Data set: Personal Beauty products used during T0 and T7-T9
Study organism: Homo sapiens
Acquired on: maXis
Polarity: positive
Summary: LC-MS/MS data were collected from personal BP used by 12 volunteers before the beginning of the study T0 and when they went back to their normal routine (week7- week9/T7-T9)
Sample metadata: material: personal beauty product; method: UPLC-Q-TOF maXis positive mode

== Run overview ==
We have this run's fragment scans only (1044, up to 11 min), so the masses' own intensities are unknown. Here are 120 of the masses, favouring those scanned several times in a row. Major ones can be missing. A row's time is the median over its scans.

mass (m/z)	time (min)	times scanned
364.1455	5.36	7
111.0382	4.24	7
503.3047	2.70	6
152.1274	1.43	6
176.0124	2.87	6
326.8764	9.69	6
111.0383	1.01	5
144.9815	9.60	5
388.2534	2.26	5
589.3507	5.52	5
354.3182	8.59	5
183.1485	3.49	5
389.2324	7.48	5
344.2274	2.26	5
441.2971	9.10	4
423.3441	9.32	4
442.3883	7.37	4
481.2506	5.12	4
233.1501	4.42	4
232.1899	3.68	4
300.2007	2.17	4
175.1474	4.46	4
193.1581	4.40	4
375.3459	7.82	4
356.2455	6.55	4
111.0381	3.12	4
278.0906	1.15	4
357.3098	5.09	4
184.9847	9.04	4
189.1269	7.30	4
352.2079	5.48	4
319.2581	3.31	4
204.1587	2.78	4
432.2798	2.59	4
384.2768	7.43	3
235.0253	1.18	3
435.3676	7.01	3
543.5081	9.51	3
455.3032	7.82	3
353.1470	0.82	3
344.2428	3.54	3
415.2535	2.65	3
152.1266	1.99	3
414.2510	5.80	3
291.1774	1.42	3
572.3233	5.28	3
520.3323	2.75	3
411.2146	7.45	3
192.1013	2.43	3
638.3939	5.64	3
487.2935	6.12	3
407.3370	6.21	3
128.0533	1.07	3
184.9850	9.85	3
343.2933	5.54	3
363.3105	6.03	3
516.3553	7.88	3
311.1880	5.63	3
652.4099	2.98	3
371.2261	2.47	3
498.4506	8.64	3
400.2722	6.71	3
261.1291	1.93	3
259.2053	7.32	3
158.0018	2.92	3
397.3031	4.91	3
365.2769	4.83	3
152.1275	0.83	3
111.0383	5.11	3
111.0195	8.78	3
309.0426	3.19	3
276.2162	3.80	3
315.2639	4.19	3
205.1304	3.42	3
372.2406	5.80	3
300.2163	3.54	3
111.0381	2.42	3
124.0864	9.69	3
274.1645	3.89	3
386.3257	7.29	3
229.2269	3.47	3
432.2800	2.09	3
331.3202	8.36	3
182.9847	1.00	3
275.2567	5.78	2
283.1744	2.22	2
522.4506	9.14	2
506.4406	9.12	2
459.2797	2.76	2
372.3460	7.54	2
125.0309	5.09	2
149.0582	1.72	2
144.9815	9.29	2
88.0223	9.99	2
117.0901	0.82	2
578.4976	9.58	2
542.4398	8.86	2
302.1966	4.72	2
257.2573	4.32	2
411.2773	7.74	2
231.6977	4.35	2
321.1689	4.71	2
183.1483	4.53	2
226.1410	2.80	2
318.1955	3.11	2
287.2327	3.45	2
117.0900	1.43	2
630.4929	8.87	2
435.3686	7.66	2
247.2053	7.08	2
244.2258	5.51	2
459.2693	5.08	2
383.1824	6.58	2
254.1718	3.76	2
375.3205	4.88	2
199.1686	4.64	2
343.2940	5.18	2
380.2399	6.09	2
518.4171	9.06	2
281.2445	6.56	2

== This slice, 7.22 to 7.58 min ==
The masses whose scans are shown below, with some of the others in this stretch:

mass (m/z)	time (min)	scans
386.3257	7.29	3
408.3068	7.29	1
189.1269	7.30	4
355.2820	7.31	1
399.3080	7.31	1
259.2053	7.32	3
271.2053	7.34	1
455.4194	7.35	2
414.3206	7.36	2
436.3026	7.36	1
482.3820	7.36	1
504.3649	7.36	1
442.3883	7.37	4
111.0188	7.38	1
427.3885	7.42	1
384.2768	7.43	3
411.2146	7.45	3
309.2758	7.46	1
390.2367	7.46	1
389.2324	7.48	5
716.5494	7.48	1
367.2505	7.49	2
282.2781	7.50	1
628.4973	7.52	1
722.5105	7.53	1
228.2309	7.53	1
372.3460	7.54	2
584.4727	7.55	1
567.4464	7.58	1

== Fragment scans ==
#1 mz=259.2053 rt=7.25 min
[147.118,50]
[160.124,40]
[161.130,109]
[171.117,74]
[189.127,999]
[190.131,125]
The ion is C18H27O+. Confidence 1.00.
Assigned peaks:
147.118: C11H15+
171.117: C13H15+
189.127: C13H17O+

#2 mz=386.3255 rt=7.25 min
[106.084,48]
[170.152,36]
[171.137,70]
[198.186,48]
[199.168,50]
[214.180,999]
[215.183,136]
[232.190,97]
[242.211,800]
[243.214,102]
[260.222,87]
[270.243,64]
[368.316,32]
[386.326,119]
Ion formula probably C22H44NO4+. Confidence 0.68.
Assigned peaks:
171.137: C10H19O2+
198.186: C12H24NO+
199.168: C12H23O2+
214.180: C12H24NO2+
232.190: C12H26NO3+
242.211: C14H28NO2+
260.222: C14H30NO3+
270.243: C16H32NO2+
386.326: precursor

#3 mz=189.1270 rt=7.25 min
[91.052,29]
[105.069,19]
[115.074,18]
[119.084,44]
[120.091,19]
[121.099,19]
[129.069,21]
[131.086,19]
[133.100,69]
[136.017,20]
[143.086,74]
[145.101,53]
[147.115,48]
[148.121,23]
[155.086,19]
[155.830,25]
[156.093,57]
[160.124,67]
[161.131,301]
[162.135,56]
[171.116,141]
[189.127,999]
The ion is C13H17O+. Confidence 1.00.
Assigned peaks:
105.069: C8H9+
119.084: C9H11+
129.069: C10H9+
131.086: C10H11+
143.086: C11H11+
145.101: C11H13+
155.086: C12H11+
161.131: C12H17+
171.116: C13H15+
189.127: precursor

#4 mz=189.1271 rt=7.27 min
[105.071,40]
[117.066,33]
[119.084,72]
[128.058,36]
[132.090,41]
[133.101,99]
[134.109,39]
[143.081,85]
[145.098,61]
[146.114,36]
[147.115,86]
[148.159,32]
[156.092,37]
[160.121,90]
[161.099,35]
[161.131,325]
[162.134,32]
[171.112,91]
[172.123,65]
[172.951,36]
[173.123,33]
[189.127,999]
The ion is C13H17O+. A better scan would help confirm this.

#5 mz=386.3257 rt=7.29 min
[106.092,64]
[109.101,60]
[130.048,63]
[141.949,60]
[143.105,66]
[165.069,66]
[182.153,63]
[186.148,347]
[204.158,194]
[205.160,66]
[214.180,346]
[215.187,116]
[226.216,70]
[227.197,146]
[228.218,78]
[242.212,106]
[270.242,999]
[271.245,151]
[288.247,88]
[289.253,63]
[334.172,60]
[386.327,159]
Ion formula probably C22H44NO4+. Confidence 0.81.
Assigned peaks:
109.101: C8H13+
182.153: C11H20NO+
186.148: C10H20NO2+
204.158: C10H22NO3+
214.180: C12H24NO2+
226.216: C14H28NO+
242.212: C14H28NO2+
270.242: C16H32NO2+
289.253: C20H33O+
386.327: precursor

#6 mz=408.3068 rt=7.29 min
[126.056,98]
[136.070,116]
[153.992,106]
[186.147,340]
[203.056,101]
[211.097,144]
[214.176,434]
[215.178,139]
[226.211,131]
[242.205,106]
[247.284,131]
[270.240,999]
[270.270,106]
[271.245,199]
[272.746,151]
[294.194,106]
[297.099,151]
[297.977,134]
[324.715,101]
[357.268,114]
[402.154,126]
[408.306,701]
Ion formula probably C22H43NNaO4+. Another ion of the same compound would help confirm this.

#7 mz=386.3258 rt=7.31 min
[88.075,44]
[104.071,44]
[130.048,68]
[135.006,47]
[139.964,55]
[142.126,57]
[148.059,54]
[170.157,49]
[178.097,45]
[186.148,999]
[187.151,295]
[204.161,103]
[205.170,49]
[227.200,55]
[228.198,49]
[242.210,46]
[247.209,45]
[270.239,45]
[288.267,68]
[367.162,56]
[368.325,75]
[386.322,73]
Ion formula probably C22H44NO4+. Confidence 0.68.
Assigned peaks:
88.075: C4H10NO+
104.071: C4H10NO2+
148.059: C5H10NO4+
186.148: C10H20NO2+
204.161: C10H22NO3+
227.200: C14H27O2+
242.210: C14H28NO2+
288.267: C20H34N+
386.322: precursor

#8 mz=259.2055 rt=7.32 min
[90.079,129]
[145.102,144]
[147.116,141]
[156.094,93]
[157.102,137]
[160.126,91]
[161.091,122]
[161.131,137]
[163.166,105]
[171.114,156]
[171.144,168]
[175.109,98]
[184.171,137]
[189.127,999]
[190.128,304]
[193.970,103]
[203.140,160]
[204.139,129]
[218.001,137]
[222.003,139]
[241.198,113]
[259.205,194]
C18H27O+; most likely C18H26O as [M+H]+. No structure assigned.

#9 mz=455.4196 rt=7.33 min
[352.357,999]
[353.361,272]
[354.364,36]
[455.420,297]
Ranked ion formulas (unconfirmed): C27H55N2O3+, score 0.13. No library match.

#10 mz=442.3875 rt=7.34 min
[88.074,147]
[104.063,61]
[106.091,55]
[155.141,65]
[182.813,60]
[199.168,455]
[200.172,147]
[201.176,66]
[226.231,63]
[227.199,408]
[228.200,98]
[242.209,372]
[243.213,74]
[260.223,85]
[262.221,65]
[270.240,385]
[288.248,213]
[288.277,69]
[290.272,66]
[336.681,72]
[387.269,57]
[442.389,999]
By mass alone: 88.074 C4H10NO+. Ranked ion formulas (unconfirmed): C26H52NO4+, score 0.42. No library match.

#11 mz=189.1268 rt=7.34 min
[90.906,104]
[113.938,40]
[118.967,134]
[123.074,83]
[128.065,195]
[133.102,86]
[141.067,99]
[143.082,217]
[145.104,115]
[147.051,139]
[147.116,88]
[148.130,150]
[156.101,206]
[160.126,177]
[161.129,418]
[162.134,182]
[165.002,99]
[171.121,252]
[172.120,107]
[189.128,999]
The ion is C13H17O+. A better scan would help confirm this. Much of the strong signal is not assigned to this ion.

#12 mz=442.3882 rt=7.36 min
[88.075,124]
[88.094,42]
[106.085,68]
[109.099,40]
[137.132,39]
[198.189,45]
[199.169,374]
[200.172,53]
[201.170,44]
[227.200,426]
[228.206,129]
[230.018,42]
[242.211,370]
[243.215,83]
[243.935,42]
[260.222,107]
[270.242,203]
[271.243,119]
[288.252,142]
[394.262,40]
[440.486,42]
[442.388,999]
Ion formula probably C26H52NO4+. Confidence 0.60.
Assigned peaks:
88.075: C4H10NO+
106.085: C4H12NO2+
137.132: C10H17+
199.169: C12H23O2+
227.200: C14H27O2+
242.211: C14H28NO2+
260.222: C14H30NO3+
270.242: C16H32NO2+
288.252: C16H34NO3+
442.388: precursor

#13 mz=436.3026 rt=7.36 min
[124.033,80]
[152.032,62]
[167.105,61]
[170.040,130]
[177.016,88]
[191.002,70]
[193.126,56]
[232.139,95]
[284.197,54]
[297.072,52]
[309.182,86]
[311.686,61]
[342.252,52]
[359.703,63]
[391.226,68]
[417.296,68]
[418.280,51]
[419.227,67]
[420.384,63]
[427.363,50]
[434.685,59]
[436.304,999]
The ion is C23H43NNaO5+. Another ion of the same compound would help confirm this.

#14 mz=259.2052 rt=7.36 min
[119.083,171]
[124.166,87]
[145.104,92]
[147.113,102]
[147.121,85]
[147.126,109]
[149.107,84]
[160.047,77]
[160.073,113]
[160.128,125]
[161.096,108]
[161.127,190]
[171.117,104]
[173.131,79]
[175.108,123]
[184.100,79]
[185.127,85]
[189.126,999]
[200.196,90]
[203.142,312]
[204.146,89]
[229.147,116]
C18H27O+; most likely C18H26O as [M+H]+. No structure assigned. Confidence 0.87.
Candidates for C18H26O [M+H]+, with the chance of each:
0.19 Versalide, CCc1cc2c(cc1C(C)=O)C(C)(C)CCC2(C)C
0.05 traseolide, CC(=O)c1cc2c(cc1C)C(C)(C)C(C)C2C(C)C
0.05 Tonalide, CC(=O)c1cc2c(cc1C)C(C)(C)C(C)CC2(C)C
0.04 CC(=O)c1cc2c(cc1C)C(C)(C)CC(C)C2(C)C
0.67 other
Assigned peaks:
161.096: C11H13O+
171.117: C13H15+
173.131: C13H17+
189.126: C13H17O+
203.142: C14H19O+

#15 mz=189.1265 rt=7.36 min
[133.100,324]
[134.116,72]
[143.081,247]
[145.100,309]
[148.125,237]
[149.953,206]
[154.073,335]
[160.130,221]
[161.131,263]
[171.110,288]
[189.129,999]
Ion formula probably C13H17O+. A better scan would help confirm this.

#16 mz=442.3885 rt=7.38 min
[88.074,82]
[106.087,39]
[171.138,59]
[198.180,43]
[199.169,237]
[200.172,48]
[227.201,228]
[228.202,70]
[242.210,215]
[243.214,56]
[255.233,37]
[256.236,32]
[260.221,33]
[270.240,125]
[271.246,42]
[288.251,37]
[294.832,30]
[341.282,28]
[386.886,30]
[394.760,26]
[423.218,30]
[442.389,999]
Ion formula probably C26H52NO4+. Confidence 0.58.
Assigned peaks:
106.087: C4H12NO2+
171.138: C10H19O2+
199.169: C12H23O2+
227.201: C14H27O2+
242.210: C14H28NO2+
255.233: C16H31O2+
260.221: C14H30NO3+
270.240: C16H32NO2+
288.251: C16H34NO3+
442.389: precursor

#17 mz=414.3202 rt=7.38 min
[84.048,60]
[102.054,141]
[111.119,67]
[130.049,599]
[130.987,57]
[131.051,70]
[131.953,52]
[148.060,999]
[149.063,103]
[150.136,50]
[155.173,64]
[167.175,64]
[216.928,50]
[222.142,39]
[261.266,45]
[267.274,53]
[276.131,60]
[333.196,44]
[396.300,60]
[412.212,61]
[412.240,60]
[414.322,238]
Likely Glu-C18:0, CCCCCCCCCCCCCCCCCC(=O)NC(CCC(=O)O)C(=O)O or a close isomer (C23H43NO5, [M+H]+). Confidence 0.86.
Assigned peaks:
102.054: C4H8NO2+
130.049: C5H8NO3+
148.060: C5H10NO4+
414.322: precursor

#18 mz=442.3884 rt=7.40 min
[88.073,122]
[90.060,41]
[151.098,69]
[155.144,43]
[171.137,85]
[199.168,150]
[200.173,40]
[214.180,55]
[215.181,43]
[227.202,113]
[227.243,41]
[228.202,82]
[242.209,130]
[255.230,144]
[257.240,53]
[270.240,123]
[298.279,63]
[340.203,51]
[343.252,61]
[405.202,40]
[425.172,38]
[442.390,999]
Ion formula probably C26H52NO4+.

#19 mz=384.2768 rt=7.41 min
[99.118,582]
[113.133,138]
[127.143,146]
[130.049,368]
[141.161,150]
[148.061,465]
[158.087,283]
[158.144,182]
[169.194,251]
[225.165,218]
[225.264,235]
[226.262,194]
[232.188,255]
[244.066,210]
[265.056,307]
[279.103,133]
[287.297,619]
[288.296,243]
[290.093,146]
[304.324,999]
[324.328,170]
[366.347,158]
By mass alone: 169.194 C12H25+, 113.133 C8H17+, 99.118 C7H15+. No formula scored well. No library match.

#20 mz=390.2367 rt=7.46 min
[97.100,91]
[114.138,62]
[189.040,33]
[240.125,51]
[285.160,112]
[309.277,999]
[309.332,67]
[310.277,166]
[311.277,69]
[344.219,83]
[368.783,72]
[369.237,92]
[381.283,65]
Mass differences fit SO3 to 310.277. By mass alone: 97.100 C7H13+. No formula scored well. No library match.

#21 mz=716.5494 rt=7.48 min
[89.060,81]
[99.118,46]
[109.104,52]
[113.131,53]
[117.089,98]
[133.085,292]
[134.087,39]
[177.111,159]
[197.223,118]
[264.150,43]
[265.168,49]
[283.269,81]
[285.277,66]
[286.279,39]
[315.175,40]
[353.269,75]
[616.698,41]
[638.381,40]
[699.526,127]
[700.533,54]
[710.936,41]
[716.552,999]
Ion formula probably C36H78NO12+.

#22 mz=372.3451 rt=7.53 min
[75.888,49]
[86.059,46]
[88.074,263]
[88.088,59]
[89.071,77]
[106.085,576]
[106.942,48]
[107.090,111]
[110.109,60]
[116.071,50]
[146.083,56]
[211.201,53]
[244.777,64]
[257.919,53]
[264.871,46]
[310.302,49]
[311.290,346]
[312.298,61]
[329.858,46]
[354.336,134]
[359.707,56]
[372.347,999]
Ion formula probably C22H46NO3+. Confidence 0.63.
Candidates for C22H45NO3 [M+H]+, with the chance of each:
0.44 N,N-bis(2-hydroxyethyl)octadecanamide, CCCCCCCCCCCCCCCCCC(=O)N(CCO)CCO
0.56 other
Assigned peaks:
86.059: C4H8NO+
88.074: C4H10NO+
106.085: C4H12NO2+
116.071: C5H10NO2+
354.336: C22H44NO2+
372.347: precursor

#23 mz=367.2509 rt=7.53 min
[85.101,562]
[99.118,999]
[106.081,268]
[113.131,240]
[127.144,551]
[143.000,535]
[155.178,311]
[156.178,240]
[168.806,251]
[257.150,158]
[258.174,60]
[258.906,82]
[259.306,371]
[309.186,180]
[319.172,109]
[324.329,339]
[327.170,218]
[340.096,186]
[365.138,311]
By mass alone: 155.178 C11H23+, 99.118 C7H15+, 85.101 C6H13+. No formula scored well. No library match.

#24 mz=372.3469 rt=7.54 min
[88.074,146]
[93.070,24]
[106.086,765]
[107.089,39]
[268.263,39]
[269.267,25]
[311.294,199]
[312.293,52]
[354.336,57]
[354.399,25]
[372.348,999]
Likely N,N-bis(2-hydroxyethyl)octadecanamide, CCCCCCCCCCCCCCCCCC(=O)N(CCO)CCO or a close isomer (C22H45NO3, [M+H]+). Confidence 0.74.
Assigned peaks:
88.074: C4H10NO+
106.086: C4H12NO2+
268.263: C17H34NO+
311.294: C20H39O2+
354.336: C22H44NO2+
372.348: precursor

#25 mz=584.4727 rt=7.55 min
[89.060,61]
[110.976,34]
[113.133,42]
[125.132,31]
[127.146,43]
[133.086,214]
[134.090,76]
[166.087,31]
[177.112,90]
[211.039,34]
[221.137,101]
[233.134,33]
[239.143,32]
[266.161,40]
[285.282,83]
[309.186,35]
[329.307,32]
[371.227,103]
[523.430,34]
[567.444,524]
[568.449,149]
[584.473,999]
C30H66NO9+; most likely C30H62O9 as [M+NH4]+. No structure assigned. Confidence 0.91. Likely class: Organooxygen compounds.
Candidates for C30H62O9 [M+NH4]+, with the chance of each:
0.51 CCCCCCCCCCCCCCOCCOCCOCCOCCOCCOCCOCCOCCO
0.49 other
Assigned peaks:
89.060: C4H9O2+
113.133: C8H17+
125.132: C9H17+
133.086: C6H13O3+
166.087: C9H12NO2+
177.112: C8H17O4+
221.137: C10H21O5+
239.143: C17H19O+
266.161: C11H24NO6+
371.227: C16H35O9+
567.444: C30H63O9+
584.473: precursor

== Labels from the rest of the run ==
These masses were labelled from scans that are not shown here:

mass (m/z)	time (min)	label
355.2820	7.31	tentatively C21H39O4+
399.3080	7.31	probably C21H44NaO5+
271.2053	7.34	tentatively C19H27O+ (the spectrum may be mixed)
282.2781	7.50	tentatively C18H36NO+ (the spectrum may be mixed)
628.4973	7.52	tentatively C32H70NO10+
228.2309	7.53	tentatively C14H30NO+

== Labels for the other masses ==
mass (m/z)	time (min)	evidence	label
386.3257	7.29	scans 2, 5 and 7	tentatively C22H44NO4+
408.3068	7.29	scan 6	tentatively C22H43NNaO4+
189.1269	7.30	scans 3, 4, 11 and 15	C13H17O+
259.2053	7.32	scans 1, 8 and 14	probably C18H26O [M+H]+
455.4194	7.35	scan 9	unassigned
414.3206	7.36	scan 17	likely Glu-C18:0 or an isomer, C23H43NO5 [M+H]+
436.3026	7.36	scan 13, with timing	probably [M+Na]+ of the molecule that gives 414.3206 (likely Glu-C18:0 or an isomer)
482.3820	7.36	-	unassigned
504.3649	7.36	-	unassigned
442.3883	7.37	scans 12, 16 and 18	tentatively C26H52NO4+
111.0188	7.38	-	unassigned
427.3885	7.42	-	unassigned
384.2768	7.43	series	probably an ethoxylated polymer, one of a series with steps of C2H4O
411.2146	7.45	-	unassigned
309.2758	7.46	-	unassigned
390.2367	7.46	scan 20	unassigned
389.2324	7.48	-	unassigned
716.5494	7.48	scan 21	tentatively C36H78NO12+
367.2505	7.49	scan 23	unassigned
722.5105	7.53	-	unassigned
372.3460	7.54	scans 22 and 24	likely N,N-bis(2-hydroxyethyl)octadecanamide or an isomer, C22H45NO3 [M+H]+, usually a lab contaminant
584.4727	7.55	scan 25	probably C30H62O9 [M+NH4]+
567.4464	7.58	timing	probably [M+H]+ of the molecule that gives 584.4727 (C30H62O9)

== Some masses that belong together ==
- At 7.36 min, 2 masses probably come from one molecule, likely Glu-C18:0 or an isomer (C23H43NO5): 414.3206 [M+H]+ and 436.3026 [M+Na]+.
- At 7.55 min, 2 masses probably come from one molecule, C30H62O9: 584.4727 [M+NH4]+ and 567.4464 [M+H]+.